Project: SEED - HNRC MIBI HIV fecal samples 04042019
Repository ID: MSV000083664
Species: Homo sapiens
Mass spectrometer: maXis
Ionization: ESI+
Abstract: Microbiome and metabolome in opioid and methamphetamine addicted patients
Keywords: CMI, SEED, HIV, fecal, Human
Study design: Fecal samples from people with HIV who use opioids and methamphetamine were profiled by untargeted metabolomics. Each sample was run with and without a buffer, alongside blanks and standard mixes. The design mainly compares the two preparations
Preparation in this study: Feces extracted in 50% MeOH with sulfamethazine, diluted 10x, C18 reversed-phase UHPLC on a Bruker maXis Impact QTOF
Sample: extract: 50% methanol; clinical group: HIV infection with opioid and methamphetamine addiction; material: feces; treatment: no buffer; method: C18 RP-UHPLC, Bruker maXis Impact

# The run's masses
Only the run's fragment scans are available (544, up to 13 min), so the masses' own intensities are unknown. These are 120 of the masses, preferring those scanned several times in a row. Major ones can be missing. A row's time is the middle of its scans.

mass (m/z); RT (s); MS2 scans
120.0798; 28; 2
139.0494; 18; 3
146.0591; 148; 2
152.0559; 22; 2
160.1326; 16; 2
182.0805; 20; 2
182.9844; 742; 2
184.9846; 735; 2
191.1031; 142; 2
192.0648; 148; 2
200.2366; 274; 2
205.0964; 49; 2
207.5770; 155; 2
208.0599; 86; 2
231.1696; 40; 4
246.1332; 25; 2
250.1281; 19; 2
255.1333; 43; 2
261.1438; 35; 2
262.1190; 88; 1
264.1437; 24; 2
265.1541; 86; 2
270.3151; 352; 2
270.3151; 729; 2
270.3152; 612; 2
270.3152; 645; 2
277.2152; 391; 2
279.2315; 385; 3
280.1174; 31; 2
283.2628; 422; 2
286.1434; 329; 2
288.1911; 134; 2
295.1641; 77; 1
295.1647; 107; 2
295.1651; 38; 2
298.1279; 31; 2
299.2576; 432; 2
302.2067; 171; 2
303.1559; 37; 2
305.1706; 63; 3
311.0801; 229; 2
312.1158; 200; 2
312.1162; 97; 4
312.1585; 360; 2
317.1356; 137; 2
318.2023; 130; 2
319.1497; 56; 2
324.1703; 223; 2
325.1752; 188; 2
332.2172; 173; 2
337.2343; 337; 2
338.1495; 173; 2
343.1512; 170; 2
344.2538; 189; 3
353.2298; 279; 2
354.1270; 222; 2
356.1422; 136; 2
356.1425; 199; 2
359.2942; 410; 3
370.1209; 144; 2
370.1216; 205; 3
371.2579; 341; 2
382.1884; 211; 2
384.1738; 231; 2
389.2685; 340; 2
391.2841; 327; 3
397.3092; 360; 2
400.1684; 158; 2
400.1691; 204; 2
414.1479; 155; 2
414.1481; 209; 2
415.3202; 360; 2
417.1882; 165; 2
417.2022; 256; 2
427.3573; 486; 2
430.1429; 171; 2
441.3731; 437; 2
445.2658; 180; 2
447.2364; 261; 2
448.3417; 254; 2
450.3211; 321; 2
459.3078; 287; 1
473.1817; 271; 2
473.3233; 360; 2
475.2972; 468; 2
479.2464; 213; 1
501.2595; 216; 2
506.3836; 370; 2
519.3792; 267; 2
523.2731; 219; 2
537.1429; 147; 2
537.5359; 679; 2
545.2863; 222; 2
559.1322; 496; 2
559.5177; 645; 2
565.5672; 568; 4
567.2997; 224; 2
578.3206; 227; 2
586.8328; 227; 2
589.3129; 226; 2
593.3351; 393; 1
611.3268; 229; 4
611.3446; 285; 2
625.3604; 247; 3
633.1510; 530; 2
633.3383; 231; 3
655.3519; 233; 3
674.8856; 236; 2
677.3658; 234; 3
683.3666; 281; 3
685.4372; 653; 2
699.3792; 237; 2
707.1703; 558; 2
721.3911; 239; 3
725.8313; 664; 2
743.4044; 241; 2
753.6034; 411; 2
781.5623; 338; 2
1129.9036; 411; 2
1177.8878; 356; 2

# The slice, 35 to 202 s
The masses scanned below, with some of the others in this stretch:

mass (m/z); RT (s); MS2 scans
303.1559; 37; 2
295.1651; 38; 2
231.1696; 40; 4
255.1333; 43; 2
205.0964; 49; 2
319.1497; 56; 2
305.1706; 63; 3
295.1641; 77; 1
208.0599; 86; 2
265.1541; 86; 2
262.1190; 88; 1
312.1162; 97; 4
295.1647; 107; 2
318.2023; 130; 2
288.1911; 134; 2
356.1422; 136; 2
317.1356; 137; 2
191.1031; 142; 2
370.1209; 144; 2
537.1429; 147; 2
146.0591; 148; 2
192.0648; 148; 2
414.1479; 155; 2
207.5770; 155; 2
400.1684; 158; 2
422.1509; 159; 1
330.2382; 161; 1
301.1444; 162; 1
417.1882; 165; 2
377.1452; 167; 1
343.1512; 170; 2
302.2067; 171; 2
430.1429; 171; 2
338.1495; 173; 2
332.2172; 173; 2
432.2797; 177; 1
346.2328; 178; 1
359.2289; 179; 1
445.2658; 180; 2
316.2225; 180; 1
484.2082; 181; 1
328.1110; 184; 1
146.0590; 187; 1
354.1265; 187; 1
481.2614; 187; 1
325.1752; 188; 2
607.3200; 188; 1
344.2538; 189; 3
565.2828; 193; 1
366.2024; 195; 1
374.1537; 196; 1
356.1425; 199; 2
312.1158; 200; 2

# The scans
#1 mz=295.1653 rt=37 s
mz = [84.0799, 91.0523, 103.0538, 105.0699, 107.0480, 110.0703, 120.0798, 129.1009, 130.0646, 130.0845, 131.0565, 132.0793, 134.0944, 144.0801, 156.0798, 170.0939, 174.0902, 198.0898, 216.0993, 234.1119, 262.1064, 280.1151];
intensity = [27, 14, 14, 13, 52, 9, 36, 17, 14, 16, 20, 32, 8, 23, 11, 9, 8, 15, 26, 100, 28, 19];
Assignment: Ion formula probably C15H23N2O4+. (p = 0.53).
Assigned peaks:
m/z 234.1119 C13H16NO3+ (C2H7NO lost)
m/z 198.0898 C13H12NO+
m/z 174.0902 C11H12NO+ (C4H11NO3 lost)
m/z 156.0798 C11H10N+
m/z 144.0801 C10H10N+ (C5H13NO4 lost)
m/z 132.0793 C9H10N+ (C6H13NO4 lost)
m/z 130.0845 C6H12NO2+ (C9H11NO2 lost)
m/z 130.0646 C9H8N+ (C6H15NO4 lost)
m/z 129.1009 C6H13N2O+ (C9H10O3 lost)
m/z 120.0798 C8H10N+ (C7H13NO4 lost)
m/z 107.0480 C7H7O+ (C8H16N2O3 lost)
m/z 105.0699 C8H9+ (C7H14N2O4 lost)
m/z 103.0538 C8H7+ (C7H16N2O4 lost)
m/z 84.0799 C5H10N+
Chance of each structure for C15H22N2O4 [M+H]+:
NCCCCC(NC(Cc1ccccc1)C(=O)O)C(=O)O 0.09
NCCCCC(NC(=O)CCc1ccc(O)cc1)C(=O)O (in silico) 0.08
not listed 0.83

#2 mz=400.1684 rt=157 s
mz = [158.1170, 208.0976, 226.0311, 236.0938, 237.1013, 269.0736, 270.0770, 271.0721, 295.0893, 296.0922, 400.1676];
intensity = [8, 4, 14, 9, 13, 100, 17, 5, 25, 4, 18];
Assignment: [M+H]+ of C21H25N3O3S; best candidate, uncertain: 7-Hydroxy Quetiapine, OCCOCCN1CCN(C2=Nc3ccc(O)cc3Sc3ccccc32)CC1. (p = 0.67). Likely class: Benzothiazepines.
Assigned peaks:
m/z 400.1676 precursor
m/z 295.0893 C17H15N2OS+ (C4H11NO2 lost)
m/z 269.0736 C15H13N2OS+ (C6H13NO2 lost)
m/z 237.1013 C15H13N2O+ (C6H13NO2S lost)
m/z 226.0311 C13H8NOS+ (C8H18N2O2 lost)
m/z 158.1170 C8H16NO2+
Chance of each structure for C21H25N3O3S [M+H]+:
7-Hydroxy Quetiapine, OCCOCCN1CCN(C2=Nc3ccc(O)cc3Sc3ccccc32)CC1 0.67
Quetiapine Sulfoxide, [O-][S+]1c2ccccc2N=C(N2CCN(CCOCCO)CC2)c2ccccc21 0.06
OCCOCCN1CCN(C2=Nc3cc(O)ccc3Sc3ccccc32)CC1 0.04
not listed 0.23

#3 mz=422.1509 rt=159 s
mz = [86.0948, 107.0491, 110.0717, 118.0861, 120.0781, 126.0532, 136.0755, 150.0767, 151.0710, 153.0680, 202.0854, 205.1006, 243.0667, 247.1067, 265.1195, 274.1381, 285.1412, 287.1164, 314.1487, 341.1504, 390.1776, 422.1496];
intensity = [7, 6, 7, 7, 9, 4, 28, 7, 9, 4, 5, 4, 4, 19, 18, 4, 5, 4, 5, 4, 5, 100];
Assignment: Appears at about the same time as scan 2, and together they fit one molecule, C21H25N3O3S, as [M+H]+ there and [M+Na]+ here. [M+Na]+ of C21H25N3O3S; best candidate, uncertain: 7-Hydroxy Quetiapine, OCCOCCN1CCN(C2=Nc3ccc(O)cc3Sc3ccccc32)CC1. (p = 0.60). Likely class: Benzothiazepines. This ion alone may not settle the call.
Assigned peaks:
m/z 422.1496 precursor
m/z 390.1776 C21H25N3NaO3+ (S lost)
m/z 285.1412 C17H21N2S+ (C4H4NNaO3 lost)
m/z 136.0755 C8H10NO+
m/z 126.0532 C6H8NO2+
m/z 120.0781 C6H11NNa+
m/z 118.0861 C5H12NO2+
m/z 107.0491 C7H7O+
m/z 86.0948 C5H12N+

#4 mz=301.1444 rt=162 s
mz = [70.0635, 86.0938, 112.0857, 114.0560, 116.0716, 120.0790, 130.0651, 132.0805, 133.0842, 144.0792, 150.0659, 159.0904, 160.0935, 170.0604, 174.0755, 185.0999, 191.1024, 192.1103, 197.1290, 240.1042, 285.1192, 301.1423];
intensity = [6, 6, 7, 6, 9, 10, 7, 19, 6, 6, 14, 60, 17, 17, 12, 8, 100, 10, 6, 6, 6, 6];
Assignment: Small ions: 159.0904 C10H11N2+, 144.0792 C10H10N+, 132.0805 C9H10N+, 112.0857 C5H10N3+. Possible markers: 159.0904 (tryptophan immonium). Formula: undetermined. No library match.

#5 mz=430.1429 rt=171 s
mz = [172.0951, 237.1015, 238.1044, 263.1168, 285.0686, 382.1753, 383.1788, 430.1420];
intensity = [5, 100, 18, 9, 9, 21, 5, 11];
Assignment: C21H24N3O5S+; most likely C21H23N3O5S as [M+H]+. No structure assigned.

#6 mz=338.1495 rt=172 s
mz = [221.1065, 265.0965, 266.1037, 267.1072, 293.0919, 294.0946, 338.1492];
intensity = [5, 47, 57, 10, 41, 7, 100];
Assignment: Likely Zolpidem carboxylic acid, Cc1ccc2nc(-c3ccc(C(=O)O)cc3)c(CC(=O)N(C)C)n2c1 (C19H19N3O3, [M+H]+). (p = 0.86). Likely class: Azoles.
Assigned peaks:
m/z 338.1492 precursor
m/z 266.1037 C16H14N2O2+•
m/z 265.0965 C16H13N2O2+ (*Cc1c(-c2ccc(C(=O)O)cc2)nc2ccc(C)cn12)
m/z 221.1065 C15H13N2+ (C4H7NO3 lost)
Chance of each structure for C19H19N3O3 [M+H]+:
Zolpidem carboxylic acid, Cc1ccc2nc(-c3ccc(C(=O)O)cc3)c(CC(=O)N(C)C)n2c1 0.86
Cc1ccc(-c2nc3ccc(C(=O)O)cn3c2CC(=O)N(C)C)cc1 0.09
not listed 0.05

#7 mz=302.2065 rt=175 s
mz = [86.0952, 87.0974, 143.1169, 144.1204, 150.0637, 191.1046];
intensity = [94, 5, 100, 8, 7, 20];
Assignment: C14H28N3O4+; most likely C14H27N3O4 as [M+H]+. No structure assigned. (p = 0.97).
Assigned peaks:
m/z 191.1046 C12H15O2+
m/z 143.1169 C7H15N2O+ (C7H13NO3 lost)
m/z 86.0952 C5H12N+
Chance of each structure for C14H27N3O4 [M+H]+:
Gly-Ile-Ile, CCC(C)C(NC(=O)C(NC(=O)CN)C(C)CC)C(=O)O 0.17
Gly-Leu-Ile, CCC(C)C(NC(=O)C(CC(C)C)NC(=O)CN)C(=O)O 0.05
Gly-Ile-Leu, CCC(C)C(NC(=O)CN)C(=O)NC(CC(C)C)C(=O)O 0.04
not listed 0.74

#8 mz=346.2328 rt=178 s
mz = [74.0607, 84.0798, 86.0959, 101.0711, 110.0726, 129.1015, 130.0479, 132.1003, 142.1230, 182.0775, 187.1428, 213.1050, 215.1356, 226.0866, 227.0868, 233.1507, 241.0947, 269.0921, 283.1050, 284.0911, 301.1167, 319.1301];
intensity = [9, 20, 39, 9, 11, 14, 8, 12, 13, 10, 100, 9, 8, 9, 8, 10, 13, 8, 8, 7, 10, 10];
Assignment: Ion formula probably C16H32N3O5+. (p = 0.59).
Assigned peaks:
m/z 233.1507 C13H19N3O+•
m/z 187.1428 C9H19N2O2+ (C7H13NO3 lost)
m/z 132.1003 C6H14NO2+
m/z 129.1015 C6H13N2O+
m/z 101.0711 C4H9N2O+
m/z 86.0959 C5H12N+
m/z 84.0798 C5H10N+
Chance of each structure for C16H31N3O5 [M+H]+:
Thr-Ile-Ile, CCC(C)C(NC(=O)C(NC(=O)C(N)C(C)O)C(C)CC)C(=O)O 0.21
Thr-Leu-Ile, CCC(C)C(NC(=O)C(CC(C)C)NC(=O)C(N)C(C)O)C(=O)O 0.08
Ile-Thr-Ile, CCC(C)C(N)C(=O)NC(C(=O)NC(C(=O)O)C(C)CC)C(C)O 0.07
Thr-Ile-Leu, CCC(C)C(NC(=O)C(N)C(C)O)C(=O)NC(CC(C)C)C(=O)O 0.05
Leu-Thr-Leu, CC(C)CC(N)C(=O)NC(C(=O)NC(CC(C)C)C(=O)O)C(C)O 0.03
not listed 0.56

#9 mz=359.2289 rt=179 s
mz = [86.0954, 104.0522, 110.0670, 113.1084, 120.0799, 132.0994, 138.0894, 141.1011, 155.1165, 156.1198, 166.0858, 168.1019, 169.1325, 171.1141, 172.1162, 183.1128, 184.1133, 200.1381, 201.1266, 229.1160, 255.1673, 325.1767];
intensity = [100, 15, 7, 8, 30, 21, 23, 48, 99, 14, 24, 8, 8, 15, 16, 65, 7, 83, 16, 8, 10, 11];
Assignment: C16H31N4O5+; most likely C16H30N4O5 as [M+H]+. No structure assigned. (p = 0.96). Likely class: Polypeptides.
Assigned peaks:
m/z 229.1160 C10H17N2O4+ (C6H14N2O lost)
m/z 201.1266 C14H17O+
m/z 200.1381 C9H18N3O2+ (C7H13NO3 lost)
m/z 169.1325 C9H17N2O+ (C7H14N2O4 lost)
m/z 166.0858 C9H12NO2+ (C7H19N3O3 lost)
m/z 155.1165 C8H15N2O+
m/z 141.1011 C7H13N2O+
m/z 120.0799 C8H10N+
m/z 86.0954 C5H12N+

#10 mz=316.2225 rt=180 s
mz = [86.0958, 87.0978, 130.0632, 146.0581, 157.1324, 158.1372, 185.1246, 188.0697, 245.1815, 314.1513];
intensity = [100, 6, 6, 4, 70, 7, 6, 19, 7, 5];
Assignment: C15H30N3O4+; most likely C15H29N3O4 as [M+H]+. No structure assigned. This scan alone may not settle the call. (p = 0.93).
Assigned peaks:
m/z 157.1324 C8H17N2O+ (C7H13NO3 lost)
m/z 146.0581 C9H8NO+
m/z 86.0958 C5H12N+
Chance of each structure for C15H29N3O4 [M+H]+:
Leu-Ala-Leu, CC(C)CC(N)C(=O)NC(C)C(=O)NC(CC(C)C)C(=O)O 0.12
not listed 0.88

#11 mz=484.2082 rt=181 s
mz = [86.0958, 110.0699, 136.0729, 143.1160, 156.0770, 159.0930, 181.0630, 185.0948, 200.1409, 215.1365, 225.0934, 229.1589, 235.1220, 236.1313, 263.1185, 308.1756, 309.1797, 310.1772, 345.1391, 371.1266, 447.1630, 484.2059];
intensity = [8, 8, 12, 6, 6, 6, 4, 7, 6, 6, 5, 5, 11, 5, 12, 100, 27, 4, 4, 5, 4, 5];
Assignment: Mass differences fit C6H8O6 to 308.1756. Small ions: 110.0699 C5H8N3+, 86.0958 C5H12N+. Formula: undetermined. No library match.

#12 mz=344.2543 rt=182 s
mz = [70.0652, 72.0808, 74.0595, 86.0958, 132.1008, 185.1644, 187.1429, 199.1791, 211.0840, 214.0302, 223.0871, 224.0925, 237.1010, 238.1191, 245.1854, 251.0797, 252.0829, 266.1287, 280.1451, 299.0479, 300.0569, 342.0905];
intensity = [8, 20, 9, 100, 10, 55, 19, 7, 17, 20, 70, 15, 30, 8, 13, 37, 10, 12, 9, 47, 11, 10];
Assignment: The ion is C17H34N3O4+. Some main peaks are unassigned, so the spectrum may be mixed.

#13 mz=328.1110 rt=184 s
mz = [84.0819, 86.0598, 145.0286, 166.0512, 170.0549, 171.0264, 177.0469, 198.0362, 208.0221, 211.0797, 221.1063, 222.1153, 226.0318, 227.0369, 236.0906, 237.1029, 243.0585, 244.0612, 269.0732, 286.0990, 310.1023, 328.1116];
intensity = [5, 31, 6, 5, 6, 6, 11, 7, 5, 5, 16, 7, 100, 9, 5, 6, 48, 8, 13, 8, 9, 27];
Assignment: Ion formula probably C17H18N3O2S+. This ion alone may not settle the call.

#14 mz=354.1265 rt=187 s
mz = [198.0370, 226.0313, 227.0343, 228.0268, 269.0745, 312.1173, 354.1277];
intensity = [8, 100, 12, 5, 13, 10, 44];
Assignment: Ion formula probably C19H20N3O2S+. (p = 0.70).
Assigned peaks:
m/z 354.1277 precursor
m/z 226.0313 C13H8NOS+ (C6H12N2O lost)

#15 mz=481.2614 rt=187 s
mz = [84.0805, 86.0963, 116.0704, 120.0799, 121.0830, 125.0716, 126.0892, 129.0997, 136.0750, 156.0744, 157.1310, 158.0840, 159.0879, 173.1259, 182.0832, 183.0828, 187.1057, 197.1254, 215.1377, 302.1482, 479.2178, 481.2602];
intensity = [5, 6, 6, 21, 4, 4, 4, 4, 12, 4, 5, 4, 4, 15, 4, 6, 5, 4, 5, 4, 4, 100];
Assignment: Small ions: 136.0750 C8H10NO+, 120.0799 C8H10N+, 116.0704 C5H10NO2+, 86.0963 C5H12N+, 84.0805 C5H10N+. Possible markers: 136.0750 (tyrosine immonium), 120.0799 (phenylalanine immonium), 86.0963 (leucine or isoleucine immonium). Formula: undetermined. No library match.

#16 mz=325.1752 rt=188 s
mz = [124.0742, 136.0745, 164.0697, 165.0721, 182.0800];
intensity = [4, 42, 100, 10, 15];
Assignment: Ion formula probably C16H25N2O5+. The call may need more than this one scan. (p = 0.72).
Assigned peaks:
m/z 182.0800 C9H12NO3+ (C7H13NO2 lost)
m/z 164.0697 C9H10NO2+ (C7H15NO3 lost)
m/z 136.0745 C8H10NO+ (C8H15NO4 lost)
m/z 124.0742 C7H10NO+

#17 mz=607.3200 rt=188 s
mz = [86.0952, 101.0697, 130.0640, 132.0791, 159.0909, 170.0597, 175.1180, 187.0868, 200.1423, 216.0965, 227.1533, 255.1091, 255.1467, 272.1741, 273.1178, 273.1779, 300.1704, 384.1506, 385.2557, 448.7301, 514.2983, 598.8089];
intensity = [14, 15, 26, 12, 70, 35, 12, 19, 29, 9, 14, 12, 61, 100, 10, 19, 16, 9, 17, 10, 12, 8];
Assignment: Small ions: 159.0909 C10H11N2+, 130.0640 C9H8N+, 101.0697 C4H9N2O+, 86.0952 C5H12N+. Possible markers: 159.0909 (tryptophan immonium), 130.0640 (indole methylene). Formula: undetermined. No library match.

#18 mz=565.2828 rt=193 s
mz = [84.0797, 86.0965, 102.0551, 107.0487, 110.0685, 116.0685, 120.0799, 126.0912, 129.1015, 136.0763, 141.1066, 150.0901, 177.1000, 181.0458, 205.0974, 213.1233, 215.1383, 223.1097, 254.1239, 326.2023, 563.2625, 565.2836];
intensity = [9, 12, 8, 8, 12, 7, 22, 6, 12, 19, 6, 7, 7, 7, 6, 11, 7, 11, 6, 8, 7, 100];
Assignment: Small ions: 129.1015 C6H13N2O+, 126.0912 C7H12NO+, 120.0799 C8H10N+, 107.0487 C7H7O+, 86.0965 C5H12N+, 84.0797 C5H10N+. Possible markers: 120.0799 (phenylalanine immonium), 86.0965 (leucine or isoleucine immonium), 84.0797 (lysine or pipecolate immonium). Formula: undetermined. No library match.

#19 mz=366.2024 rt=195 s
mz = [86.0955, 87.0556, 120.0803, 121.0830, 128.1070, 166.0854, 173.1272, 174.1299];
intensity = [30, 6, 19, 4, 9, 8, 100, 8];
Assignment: Tentatively Ser-Leu-Phe, CC(C)CC(NC(=O)C(N)CO)C(=O)NC(Cc1ccccc1)C(=O)O or a related isomer (C18H27N3O5, [M+H]+). (p = 0.53). Likely class: Polypeptides.
Assigned peaks:
m/z 173.1272 C8H17N2O2+ (C10H11NO3 lost)
m/z 166.0854 C9H12NO2+
m/z 128.1070 C7H14NO+
m/z 120.0803 C8H10N+
m/z 87.0556 C3H7N2O+
m/z 86.0955 C5H12N+
Chance of each structure for C18H27N3O5 [M+H]+:
Ser-Leu-Phe, CC(C)CC(NC(=O)C(N)CO)C(=O)NC(Cc1ccccc1)C(=O)O 0.26
Ser-Ile-Phe, CCC(C)C(NC(=O)C(N)CO)C(=O)NC(Cc1ccccc1)C(=O)O 0.07
not listed 0.67

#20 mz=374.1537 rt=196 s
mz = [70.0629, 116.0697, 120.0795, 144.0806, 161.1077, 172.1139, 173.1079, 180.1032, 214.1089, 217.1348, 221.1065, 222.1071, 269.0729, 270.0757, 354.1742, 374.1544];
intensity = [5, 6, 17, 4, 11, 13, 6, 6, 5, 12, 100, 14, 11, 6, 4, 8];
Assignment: Ion formula probably C19H24N3O3S+. This scan alone may not settle the call. (p = 0.59).
Assigned peaks:
m/z 374.1544 precursor
m/z 269.0729 C15H13N2OS+ (C4H11NO2 lost)
m/z 180.1032 C7H18NO2S+ (C12H6N2O lost)
m/z 172.1139 C9H18NS+
m/z 144.0806 C10H10N+
m/z 120.0795 C8H10N+
m/z 116.0697 C5H10NO2+

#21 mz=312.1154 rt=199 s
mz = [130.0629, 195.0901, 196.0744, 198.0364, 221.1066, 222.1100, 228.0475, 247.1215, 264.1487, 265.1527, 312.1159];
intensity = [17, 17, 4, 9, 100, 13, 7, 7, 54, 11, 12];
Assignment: Likely 6-piperazin-1-ylbenzo[b][1,4]benzothiazepine 11-oxide, O=S1c2ccccc2N=C(N2CCNCC2)c2ccccc21 (C17H17N3OS, [M+H]+). (p = 0.74). Likely class: Benzothiazepines.
Assigned peaks:
m/z 312.1159 precursor
m/z 264.1487 C17H18N3+ (OS lost)
m/z 247.1215 C17H15N2+ (H3NOS lost)
m/z 221.1066 C15H13N2+ (C2H5NOS lost)
m/z 198.0364 C12H8NS+ (C5H10N2O lost)
m/z 196.0744 C13H10NO+ (C4H8N2S lost)
m/z 195.0901 C13H11N2+ (C4H7NOS lost)
Chance of each structure for C17H17N3OS [M+H]+:
6-piperazin-1-ylbenzo[b][1,4]benzothiazepine 11-oxide, O=S1c2ccccc2N=C(N2CCNCC2)c2ccccc21 0.74
not listed 0.26

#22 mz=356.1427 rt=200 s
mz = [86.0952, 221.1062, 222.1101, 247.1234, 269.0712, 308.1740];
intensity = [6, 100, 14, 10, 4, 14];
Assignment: C19H22N3O2S+; most likely C19H21N3O2S as [M+H]+. No structure assigned. (p = 0.96). Likely class: Benzothiazepines.
Assigned peaks:
m/z 308.1740 C19H22N3O+ (OS lost)
m/z 221.1062 C15H13N2+ (C4H9NO2S lost)
m/z 86.0952 C5H12N+
Chance of each structure for C19H21N3O2S [M+H]+:
O=S1c2ccccc2N=C(N2CCN(CCO)CC2)c2ccccc21 (in silico) 0.22
not listed 0.78

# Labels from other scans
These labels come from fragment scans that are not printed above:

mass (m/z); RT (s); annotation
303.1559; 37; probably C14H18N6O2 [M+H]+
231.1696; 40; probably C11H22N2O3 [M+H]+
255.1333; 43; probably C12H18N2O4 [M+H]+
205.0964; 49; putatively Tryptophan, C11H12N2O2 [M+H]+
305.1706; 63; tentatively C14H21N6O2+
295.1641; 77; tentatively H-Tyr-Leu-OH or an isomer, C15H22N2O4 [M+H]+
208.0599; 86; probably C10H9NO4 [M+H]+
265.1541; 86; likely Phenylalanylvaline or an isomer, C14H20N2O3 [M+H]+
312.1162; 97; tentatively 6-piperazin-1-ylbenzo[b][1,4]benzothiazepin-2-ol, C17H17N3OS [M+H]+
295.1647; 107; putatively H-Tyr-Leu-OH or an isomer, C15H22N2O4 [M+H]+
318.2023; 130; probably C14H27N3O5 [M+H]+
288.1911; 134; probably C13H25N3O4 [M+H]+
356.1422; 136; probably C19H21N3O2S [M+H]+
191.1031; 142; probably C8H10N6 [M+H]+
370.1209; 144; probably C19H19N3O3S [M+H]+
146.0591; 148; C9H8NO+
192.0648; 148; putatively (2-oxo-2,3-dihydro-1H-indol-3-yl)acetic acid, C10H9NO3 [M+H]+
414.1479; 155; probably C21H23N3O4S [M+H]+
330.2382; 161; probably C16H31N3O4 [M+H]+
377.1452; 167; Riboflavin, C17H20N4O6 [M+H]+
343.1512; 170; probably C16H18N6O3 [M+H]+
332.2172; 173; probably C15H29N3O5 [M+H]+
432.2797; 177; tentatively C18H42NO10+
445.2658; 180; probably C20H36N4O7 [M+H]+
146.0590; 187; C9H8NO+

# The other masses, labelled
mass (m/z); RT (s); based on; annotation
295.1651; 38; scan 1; tentatively C15H23N2O4+
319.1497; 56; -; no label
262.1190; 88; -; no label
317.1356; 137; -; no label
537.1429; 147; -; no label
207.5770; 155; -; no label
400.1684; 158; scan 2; tentatively 7-Hydroxy Quetiapine, C21H25N3O3S [M+H]+
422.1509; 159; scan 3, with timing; probably [M+Na]+ of the molecule that gives 400.1684 (tentatively 7-Hydroxy Quetiapine)
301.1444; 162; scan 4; no label
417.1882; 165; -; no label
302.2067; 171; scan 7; probably C14H27N3O4 [M+H]+
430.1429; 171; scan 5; probably C21H23N3O5S [M+H]+
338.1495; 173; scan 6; likely Zolpidem carboxylic acid, C19H19N3O3 [M+H]+
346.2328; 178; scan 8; tentatively C16H32N3O5+
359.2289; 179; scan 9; probably C16H30N4O5 [M+H]+
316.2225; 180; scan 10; probably C15H29N3O4 [M+H]+
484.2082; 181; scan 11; no label
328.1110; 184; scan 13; tentatively C17H18N3O2S+
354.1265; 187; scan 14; tentatively C19H20N3O2S+
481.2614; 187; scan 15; no label
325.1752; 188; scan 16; tentatively C16H25N2O5+
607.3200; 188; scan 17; no label
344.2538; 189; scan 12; probably C17H34N3O4+ (the spectrum may be mixed)
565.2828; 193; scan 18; no label
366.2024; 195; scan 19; tentatively Ser-Leu-Phe or an isomer, C18H27N3O5 [M+H]+
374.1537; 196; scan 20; tentatively C19H24N3O3S+
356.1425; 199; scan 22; probably C19H21N3O2S [M+H]+
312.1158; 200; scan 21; likely 6-piperazin-1-ylbenzo[b][1,4]benzothiazepine 11-oxide, C17H17N3OS [M+H]+

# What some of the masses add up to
- At 158 s, 2 masses probably come from one molecule, tentatively 7-Hydroxy Quetiapine (C21H25N3O3S): 400.1684 [M+H]+ and 422.1509 [M+Na]+.